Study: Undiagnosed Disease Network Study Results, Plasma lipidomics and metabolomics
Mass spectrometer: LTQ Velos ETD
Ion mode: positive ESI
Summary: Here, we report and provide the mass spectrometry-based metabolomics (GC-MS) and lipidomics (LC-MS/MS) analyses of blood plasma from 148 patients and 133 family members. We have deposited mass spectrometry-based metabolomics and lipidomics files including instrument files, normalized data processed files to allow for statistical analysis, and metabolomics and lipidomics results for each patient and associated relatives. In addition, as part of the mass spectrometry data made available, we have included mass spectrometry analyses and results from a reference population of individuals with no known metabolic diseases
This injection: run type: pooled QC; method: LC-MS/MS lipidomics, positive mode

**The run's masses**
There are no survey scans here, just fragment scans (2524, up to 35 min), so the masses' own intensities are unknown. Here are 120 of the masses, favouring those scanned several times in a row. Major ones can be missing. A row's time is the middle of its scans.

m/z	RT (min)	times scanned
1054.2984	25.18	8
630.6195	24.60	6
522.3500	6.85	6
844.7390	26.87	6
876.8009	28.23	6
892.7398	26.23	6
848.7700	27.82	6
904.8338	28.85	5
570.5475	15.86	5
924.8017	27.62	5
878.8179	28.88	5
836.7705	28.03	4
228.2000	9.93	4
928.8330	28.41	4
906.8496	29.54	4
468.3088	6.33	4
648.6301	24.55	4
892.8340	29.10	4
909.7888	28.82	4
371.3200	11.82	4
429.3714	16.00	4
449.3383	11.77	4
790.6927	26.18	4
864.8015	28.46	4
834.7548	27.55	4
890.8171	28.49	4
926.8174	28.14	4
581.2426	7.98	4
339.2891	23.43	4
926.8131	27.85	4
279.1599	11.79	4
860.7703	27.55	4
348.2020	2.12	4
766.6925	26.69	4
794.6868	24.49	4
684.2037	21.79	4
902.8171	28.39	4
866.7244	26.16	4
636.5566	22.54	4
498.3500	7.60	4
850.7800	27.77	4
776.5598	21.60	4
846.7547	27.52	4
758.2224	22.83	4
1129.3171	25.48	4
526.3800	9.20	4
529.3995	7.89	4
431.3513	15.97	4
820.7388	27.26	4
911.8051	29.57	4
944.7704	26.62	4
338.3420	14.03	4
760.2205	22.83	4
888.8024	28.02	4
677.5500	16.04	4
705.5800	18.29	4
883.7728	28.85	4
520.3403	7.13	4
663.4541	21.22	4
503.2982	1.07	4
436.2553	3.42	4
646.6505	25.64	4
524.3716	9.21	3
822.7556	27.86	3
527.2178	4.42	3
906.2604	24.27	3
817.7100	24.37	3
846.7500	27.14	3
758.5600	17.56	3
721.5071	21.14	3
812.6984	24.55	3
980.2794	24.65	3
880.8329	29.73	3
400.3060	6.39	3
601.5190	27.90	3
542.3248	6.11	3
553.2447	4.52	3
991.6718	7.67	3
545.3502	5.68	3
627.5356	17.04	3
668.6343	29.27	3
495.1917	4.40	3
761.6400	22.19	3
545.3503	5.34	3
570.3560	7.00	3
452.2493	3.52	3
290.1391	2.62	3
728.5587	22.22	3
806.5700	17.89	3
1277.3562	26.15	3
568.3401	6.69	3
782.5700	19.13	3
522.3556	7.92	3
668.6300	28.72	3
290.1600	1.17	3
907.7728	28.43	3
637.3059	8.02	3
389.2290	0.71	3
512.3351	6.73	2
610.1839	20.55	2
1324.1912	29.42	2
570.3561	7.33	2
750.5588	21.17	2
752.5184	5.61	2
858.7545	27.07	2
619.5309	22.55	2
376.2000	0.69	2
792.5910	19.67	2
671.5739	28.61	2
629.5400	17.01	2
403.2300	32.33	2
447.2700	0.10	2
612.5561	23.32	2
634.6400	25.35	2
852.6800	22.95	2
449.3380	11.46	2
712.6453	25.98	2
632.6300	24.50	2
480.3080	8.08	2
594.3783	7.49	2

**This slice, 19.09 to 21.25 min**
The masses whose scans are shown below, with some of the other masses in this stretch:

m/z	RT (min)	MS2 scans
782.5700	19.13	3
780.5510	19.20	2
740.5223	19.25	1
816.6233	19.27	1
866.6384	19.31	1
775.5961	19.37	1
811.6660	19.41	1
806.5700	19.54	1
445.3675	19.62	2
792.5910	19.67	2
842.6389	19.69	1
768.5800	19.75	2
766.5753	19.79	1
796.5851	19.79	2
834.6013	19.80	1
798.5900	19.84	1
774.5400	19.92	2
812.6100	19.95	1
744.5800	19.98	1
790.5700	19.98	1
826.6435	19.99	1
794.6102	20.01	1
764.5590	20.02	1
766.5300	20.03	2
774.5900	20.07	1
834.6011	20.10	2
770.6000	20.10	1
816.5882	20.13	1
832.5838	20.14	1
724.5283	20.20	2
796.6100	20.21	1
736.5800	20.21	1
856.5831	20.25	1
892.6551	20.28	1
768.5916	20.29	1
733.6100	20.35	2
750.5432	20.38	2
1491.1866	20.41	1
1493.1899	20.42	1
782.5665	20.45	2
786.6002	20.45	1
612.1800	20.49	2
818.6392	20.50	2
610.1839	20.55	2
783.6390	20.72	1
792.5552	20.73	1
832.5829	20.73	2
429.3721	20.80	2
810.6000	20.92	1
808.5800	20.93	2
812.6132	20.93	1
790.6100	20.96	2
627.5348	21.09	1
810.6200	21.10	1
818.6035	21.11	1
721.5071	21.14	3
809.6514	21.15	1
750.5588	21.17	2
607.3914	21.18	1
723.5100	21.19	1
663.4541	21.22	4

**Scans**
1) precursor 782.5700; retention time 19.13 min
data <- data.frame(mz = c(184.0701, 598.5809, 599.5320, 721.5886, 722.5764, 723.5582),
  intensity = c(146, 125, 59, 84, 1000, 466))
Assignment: Best ion formula, uncertain: C44H81NO8P+. A better scan would help confirm this.

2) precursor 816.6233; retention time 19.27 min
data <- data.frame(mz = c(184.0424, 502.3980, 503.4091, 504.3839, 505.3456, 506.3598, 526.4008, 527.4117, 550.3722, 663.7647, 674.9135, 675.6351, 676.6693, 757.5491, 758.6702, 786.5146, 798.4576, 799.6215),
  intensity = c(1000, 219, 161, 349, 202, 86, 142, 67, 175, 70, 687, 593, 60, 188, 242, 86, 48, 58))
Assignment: Best ion formula, uncertain: C44H87N3O8P+. Another ion of the same compound would help confirm this.

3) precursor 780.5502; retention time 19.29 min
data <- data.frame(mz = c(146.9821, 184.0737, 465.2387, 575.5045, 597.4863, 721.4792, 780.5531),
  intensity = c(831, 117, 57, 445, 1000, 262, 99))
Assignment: Likely formula C42H80NO8P ([M+Na]+, ion C42H80NNaO8P+). Likely class: Glycerophospholipids.
Annotated peaks: m/z 780.5531 precursor; m/z 721.4792 C39H71NaO8P+ (C3H9N lost); m/z 465.2387 C23H39NaO6P+; m/z 146.9821 C2H5NaO4P+

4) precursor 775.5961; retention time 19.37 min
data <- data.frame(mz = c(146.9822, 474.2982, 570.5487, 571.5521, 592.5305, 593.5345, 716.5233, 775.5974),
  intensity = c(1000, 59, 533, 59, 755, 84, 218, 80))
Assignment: Best ion formula, uncertain: C42H84N2O8P+. A better scan would help confirm this.
Annotated peaks: m/z 775.5974 precursor; m/z 716.5233 C39H75NO8P+ (C3H9N lost); m/z 592.5305 C37H70NO4+; m/z 474.2982 C24H45NO6P+

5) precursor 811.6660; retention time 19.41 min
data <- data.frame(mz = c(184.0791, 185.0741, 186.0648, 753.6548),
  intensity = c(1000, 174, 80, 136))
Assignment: Best ion formula, uncertain: C47H92N2O6P+. Much of the strong signal is not assigned to this ion.

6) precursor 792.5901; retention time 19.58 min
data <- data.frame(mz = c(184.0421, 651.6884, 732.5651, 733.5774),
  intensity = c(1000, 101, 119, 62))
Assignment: Best ion formula, uncertain: C46H83NO7P+. A better scan would help confirm this.

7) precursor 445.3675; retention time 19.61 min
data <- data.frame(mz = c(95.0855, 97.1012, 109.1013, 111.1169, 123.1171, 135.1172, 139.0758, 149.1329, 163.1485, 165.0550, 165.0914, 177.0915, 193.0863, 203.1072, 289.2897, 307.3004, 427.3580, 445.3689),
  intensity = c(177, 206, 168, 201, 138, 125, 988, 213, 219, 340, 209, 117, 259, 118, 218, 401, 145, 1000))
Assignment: Ion formula C29H49O3+; adduct and structure open.
Annotated peaks: m/z 445.3689 precursor; m/z 427.3580 C29H47O2+ (H2O lost); m/z 307.3004 C21H39O+; m/z 289.2897 C21H37+; m/z 203.1072 C13H15O2+; m/z 193.0863 C11H13O3+; m/z 177.0915 C11H13O2+; m/z 165.0914 C10H13O2+; m/z 165.0550 C9H9O3+; m/z 163.1485 C12H19+; m/z 149.1329 C11H17+; m/z 139.0758 C8H11O2+; m/z 135.1172 C10H15+; m/z 123.1171 C9H15+; m/z 111.1169 C8H15+; m/z 109.1013 C8H13+; m/z 97.1012 C7H13+; m/z 95.0855 C7H11+

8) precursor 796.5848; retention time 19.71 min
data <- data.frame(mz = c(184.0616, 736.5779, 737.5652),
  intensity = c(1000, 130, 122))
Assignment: Best ion formula, uncertain: C45H83NO8P+.
Annotated peaks: m/z 736.5779 C44H81O6P+•; m/z 184.0616 C8H10NO4+

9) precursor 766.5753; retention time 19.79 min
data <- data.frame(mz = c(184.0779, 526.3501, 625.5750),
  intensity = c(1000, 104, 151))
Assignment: Ion formula C44H81NO7P+; adduct and structure open. Much of the strong signal is not assigned to this ion.

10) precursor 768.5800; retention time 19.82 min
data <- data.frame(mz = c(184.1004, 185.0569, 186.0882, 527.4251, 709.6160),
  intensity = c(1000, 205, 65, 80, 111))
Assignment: Best ion formula, uncertain: C44H81NO7P+. What was isolated is the M+2 isotope of that ion.

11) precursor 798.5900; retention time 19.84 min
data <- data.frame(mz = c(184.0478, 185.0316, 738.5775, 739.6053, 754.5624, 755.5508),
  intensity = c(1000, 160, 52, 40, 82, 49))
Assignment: Best ion formula, uncertain: C45H83NO8P+. What was isolated is the M+2 isotope of that ion.

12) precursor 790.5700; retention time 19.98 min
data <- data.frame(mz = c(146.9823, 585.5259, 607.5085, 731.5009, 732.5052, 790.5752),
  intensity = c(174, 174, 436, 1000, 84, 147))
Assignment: Likely formula C44H82NO7P ([M+Na]+, ion C44H82NNaO7P+). Likely class: Glycerophospholipids.
Annotated peaks: m/z 790.5752 precursor; m/z 731.5009 C41H73NaO7P+ (C3H9N lost); m/z 146.9823 C2H5NaO4P+

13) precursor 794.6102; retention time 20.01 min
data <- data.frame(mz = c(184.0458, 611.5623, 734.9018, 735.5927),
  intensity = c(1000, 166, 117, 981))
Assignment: Best ion formula, uncertain: C46H85NO7P+. A better scan would help confirm this.

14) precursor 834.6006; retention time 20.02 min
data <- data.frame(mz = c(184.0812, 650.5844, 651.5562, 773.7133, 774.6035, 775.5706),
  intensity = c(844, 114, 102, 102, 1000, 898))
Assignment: Ion formula C48H85NO8P+; adduct and structure open.

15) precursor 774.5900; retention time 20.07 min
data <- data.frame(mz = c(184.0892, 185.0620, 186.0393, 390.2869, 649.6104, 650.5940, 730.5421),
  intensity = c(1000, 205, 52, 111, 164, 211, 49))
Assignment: Best ion formula, uncertain: C46H80NO8+.
Annotated peaks: m/z 390.2869 C20H40NO6+; m/z 186.0393 C7H8NO5+; m/z 184.0892 C13H12O+•

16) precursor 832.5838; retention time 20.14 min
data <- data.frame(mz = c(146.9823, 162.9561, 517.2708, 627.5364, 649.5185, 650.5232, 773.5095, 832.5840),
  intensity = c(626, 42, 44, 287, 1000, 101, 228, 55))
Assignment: Ion formula C46H84NNaO8P+; adduct and structure open. Likely class: Glycerophospholipids.
Annotated peaks: m/z 832.5840 precursor; m/z 773.5095 C43H75NaO8P+ (C3H9N lost); m/z 517.2708 C27H43NaO6P+; m/z 146.9823 C2H5NaO4P+

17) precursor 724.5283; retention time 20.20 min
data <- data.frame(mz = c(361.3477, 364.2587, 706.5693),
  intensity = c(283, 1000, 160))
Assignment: Ion formula C41H75NO7P+; adduct and structure open.

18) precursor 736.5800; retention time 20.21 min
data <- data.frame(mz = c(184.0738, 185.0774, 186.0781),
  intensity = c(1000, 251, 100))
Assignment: A weak lead: PC O-32:0;O, C40H82NO8P, [M+H]+.
Annotated peaks: m/z 184.0738 C5H15NO4P+

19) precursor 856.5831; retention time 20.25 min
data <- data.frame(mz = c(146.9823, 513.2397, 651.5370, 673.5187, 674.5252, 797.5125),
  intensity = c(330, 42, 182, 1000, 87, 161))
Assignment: A weak lead: PC 40:6, C48H84NO8P, [M+Na]+.
Annotated peaks: m/z 797.5125 C45H75NaO8P+ (C3H9N lost); m/z 513.2397 C27H39NaO6P+; m/z 146.9823 C2H5NaO4P+

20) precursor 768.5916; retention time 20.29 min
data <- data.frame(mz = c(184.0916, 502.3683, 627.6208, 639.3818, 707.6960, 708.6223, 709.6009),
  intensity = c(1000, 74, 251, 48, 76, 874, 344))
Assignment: Best ion formula, uncertain: C44H83NO7P+. A better scan would help confirm this. Much of the strong signal is not assigned to this ion.

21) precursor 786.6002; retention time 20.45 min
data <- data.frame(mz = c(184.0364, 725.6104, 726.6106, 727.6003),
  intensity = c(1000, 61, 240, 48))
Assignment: Best ion formula, uncertain: C44H85NO8P+. Likely class: Glycerophospholipids.
Annotated peaks: m/z 727.6003 C43H84O6P+ (CHNO2 lost); m/z 184.0364 C4H11NO5P+

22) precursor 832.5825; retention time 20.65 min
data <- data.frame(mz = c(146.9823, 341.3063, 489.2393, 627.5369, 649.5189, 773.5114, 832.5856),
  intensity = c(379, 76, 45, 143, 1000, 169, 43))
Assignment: A weak lead: PC 38:4, C46H84NO8P, [M+Na]+.
Annotated peaks: m/z 832.5856 precursor; m/z 773.5114 C43H75NaO8P+ (C3H9N lost); m/z 489.2393 C25H39NaO6P+; m/z 341.3063 C21H41O3+; m/z 146.9823 C2H5NaO4P+

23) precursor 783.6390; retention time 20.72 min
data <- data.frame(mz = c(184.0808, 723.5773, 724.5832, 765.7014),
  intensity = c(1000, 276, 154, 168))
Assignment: Best ion formula, uncertain: C45H88N2O6P+. A better scan would help confirm this.

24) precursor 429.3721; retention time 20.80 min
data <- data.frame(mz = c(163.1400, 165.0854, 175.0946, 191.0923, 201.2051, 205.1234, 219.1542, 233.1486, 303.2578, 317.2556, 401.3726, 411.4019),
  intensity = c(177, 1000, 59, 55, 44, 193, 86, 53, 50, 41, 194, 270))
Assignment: Ion formula C29H49O2+; adduct and structure open. A better scan would help confirm this. Much of the strong signal is not assigned to this ion.

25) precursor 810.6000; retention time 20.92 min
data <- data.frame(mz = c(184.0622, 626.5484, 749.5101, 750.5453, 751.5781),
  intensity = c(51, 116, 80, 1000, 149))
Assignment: [M+H]+ of PC 38:4, C46H84NO8P.
Annotated peaks: m/z 750.5453 C43H77NO7P+ (C3H8O lost)

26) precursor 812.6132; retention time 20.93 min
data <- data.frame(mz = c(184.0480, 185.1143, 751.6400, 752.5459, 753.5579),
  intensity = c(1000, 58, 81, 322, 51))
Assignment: Best ion formula, uncertain: C44H88NNaO8P+.

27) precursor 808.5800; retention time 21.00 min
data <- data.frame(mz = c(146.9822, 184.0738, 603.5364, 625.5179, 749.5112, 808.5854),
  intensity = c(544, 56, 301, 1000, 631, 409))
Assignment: Best ion formula, uncertain: C44H84NNaO8P+. Likely class: Glycerophospholipids.
Annotated peaks: m/z 808.5854 precursor; m/z 749.5112 C41H75NaO8P+ (C3H9N lost); m/z 146.9822 C2H5NaO4P+

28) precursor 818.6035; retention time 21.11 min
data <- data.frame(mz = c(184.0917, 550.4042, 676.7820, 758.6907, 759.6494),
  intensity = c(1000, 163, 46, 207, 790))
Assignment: Best ion formula, uncertain: C48H85NO7P+. A better scan would help confirm this. Much of the strong signal is not assigned to this ion.

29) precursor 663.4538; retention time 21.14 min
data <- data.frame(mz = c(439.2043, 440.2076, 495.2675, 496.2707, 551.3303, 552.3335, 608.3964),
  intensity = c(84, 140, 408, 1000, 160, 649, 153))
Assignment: Likely Tris(2,4-di-tert-butylphenyl)phosphate, CC(C)(C)c1ccc(OP(=O)(Oc2ccc(C(C)(C)C)cc2C(C)(C)C)Oc2ccc(C(C)(C)C)cc2C(C)(C)C)c(C(C)(C)C)c1 (C42H63O4P, [M+H]+).

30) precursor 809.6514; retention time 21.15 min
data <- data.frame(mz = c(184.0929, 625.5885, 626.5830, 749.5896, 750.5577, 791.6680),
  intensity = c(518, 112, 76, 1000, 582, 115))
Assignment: Best ion formula, uncertain: C47H90N2O6P+. A better scan would help confirm this.

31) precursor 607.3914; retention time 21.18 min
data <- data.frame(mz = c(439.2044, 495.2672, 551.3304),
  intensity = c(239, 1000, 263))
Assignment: Likely formula C38H55O4P ([M+H]+, ion C38H56O4P+). Likely class: Organic phosphoric acids and derivatives.
Annotated peaks: m/z 551.3304 C34H48O4P+ (C4H8 lost); m/z 495.2672 C30H40O4P+; m/z 439.2044 C26H32O4P+
Structure candidates for C38H55O4P [M+H]+, most likely first: 16% CC(C)(C)c1ccc(OP(=O)(Oc2ccc(C(C)(C)C)cc2C(C)(C)C)Oc2ccc(C(C)(C)C)cc2C(C)(C)C)cc1 (in silico); 4% (2-tert-butylphenyl) bis(2,4-ditert-butylphenyl) phosphate, CC(C)(C)c1ccc(OP(=O)(Oc2ccccc2C(C)(C)C)Oc2ccc(C(C)(C)C)cc2C(C)(C)C)c(C(C)(C)C)c1; 80% none of these

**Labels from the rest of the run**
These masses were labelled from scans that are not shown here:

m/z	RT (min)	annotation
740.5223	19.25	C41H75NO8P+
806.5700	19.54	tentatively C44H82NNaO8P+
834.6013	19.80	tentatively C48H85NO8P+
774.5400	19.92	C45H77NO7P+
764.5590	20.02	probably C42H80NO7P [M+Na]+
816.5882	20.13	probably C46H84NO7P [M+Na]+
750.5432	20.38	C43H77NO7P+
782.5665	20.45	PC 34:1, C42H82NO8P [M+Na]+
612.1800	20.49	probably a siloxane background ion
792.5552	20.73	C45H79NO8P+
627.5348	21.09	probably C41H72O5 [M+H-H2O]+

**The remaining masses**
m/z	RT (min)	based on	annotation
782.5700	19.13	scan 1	tentatively C44H81NO8P+
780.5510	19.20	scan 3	probably C42H80NO8P [M+Na]+
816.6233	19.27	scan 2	tentatively C44H87N3O8P+
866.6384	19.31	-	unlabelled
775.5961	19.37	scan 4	tentatively C42H84N2O8P+
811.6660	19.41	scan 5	tentatively C47H92N2O6P+ (the spectrum may be mixed)
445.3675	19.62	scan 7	C29H49O3+
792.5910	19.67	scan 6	tentatively C46H83NO7P+
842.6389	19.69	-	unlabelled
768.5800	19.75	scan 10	perhaps an isotope peak of C44H81NO7P+
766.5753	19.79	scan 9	probably C44H81NO7P+ (the spectrum may be mixed)
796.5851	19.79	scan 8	tentatively C45H83NO8P+
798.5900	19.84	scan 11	perhaps an isotope peak of C45H83NO8P+
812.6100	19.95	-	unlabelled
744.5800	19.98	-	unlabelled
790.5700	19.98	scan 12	probably C44H82NO7P [M+Na]+
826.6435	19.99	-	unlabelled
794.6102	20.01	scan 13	tentatively C46H85NO7P+
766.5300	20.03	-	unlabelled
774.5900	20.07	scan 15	tentatively C46H80NO8+
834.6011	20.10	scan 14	probably C48H85NO8P+
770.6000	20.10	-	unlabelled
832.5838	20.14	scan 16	C46H84NNaO8P+
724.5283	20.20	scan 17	probably C41H75NO7P+
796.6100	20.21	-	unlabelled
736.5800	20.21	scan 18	tentatively PC O-32:0;O, C40H82NO8P [M+H]+
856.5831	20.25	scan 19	tentatively PC 40:6, C48H84NO8P [M+Na]+
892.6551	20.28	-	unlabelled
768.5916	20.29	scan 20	tentatively C44H83NO7P+ (the spectrum may be mixed)
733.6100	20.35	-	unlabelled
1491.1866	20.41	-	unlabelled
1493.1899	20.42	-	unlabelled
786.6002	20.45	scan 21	tentatively C44H85NO8P+
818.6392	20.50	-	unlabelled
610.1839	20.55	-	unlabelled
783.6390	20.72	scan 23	tentatively C45H88N2O6P+
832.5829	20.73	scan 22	tentatively PC 38:4, C46H84NO8P [M+Na]+
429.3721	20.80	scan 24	probably C29H49O2+ (the spectrum may be mixed)
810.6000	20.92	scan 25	PC 38:4, C46H84NO8P [M+H]+
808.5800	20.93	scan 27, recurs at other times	tentatively C44H84NNaO8P+ (perhaps background, or a peak's tail)
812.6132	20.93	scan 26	tentatively C44H88NNaO8P+
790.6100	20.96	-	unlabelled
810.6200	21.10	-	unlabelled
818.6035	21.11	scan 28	tentatively C48H85NO7P+ (the spectrum may be mixed)
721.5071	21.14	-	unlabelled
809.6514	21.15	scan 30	tentatively C47H90N2O6P+
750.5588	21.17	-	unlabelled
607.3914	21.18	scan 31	probably C38H55O4P [M+H]+
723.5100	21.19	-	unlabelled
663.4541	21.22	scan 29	likely Tris(2,4-di-tert-butylphenyl)phosphate, C42H63O4P [M+H]+, usually a lab contaminant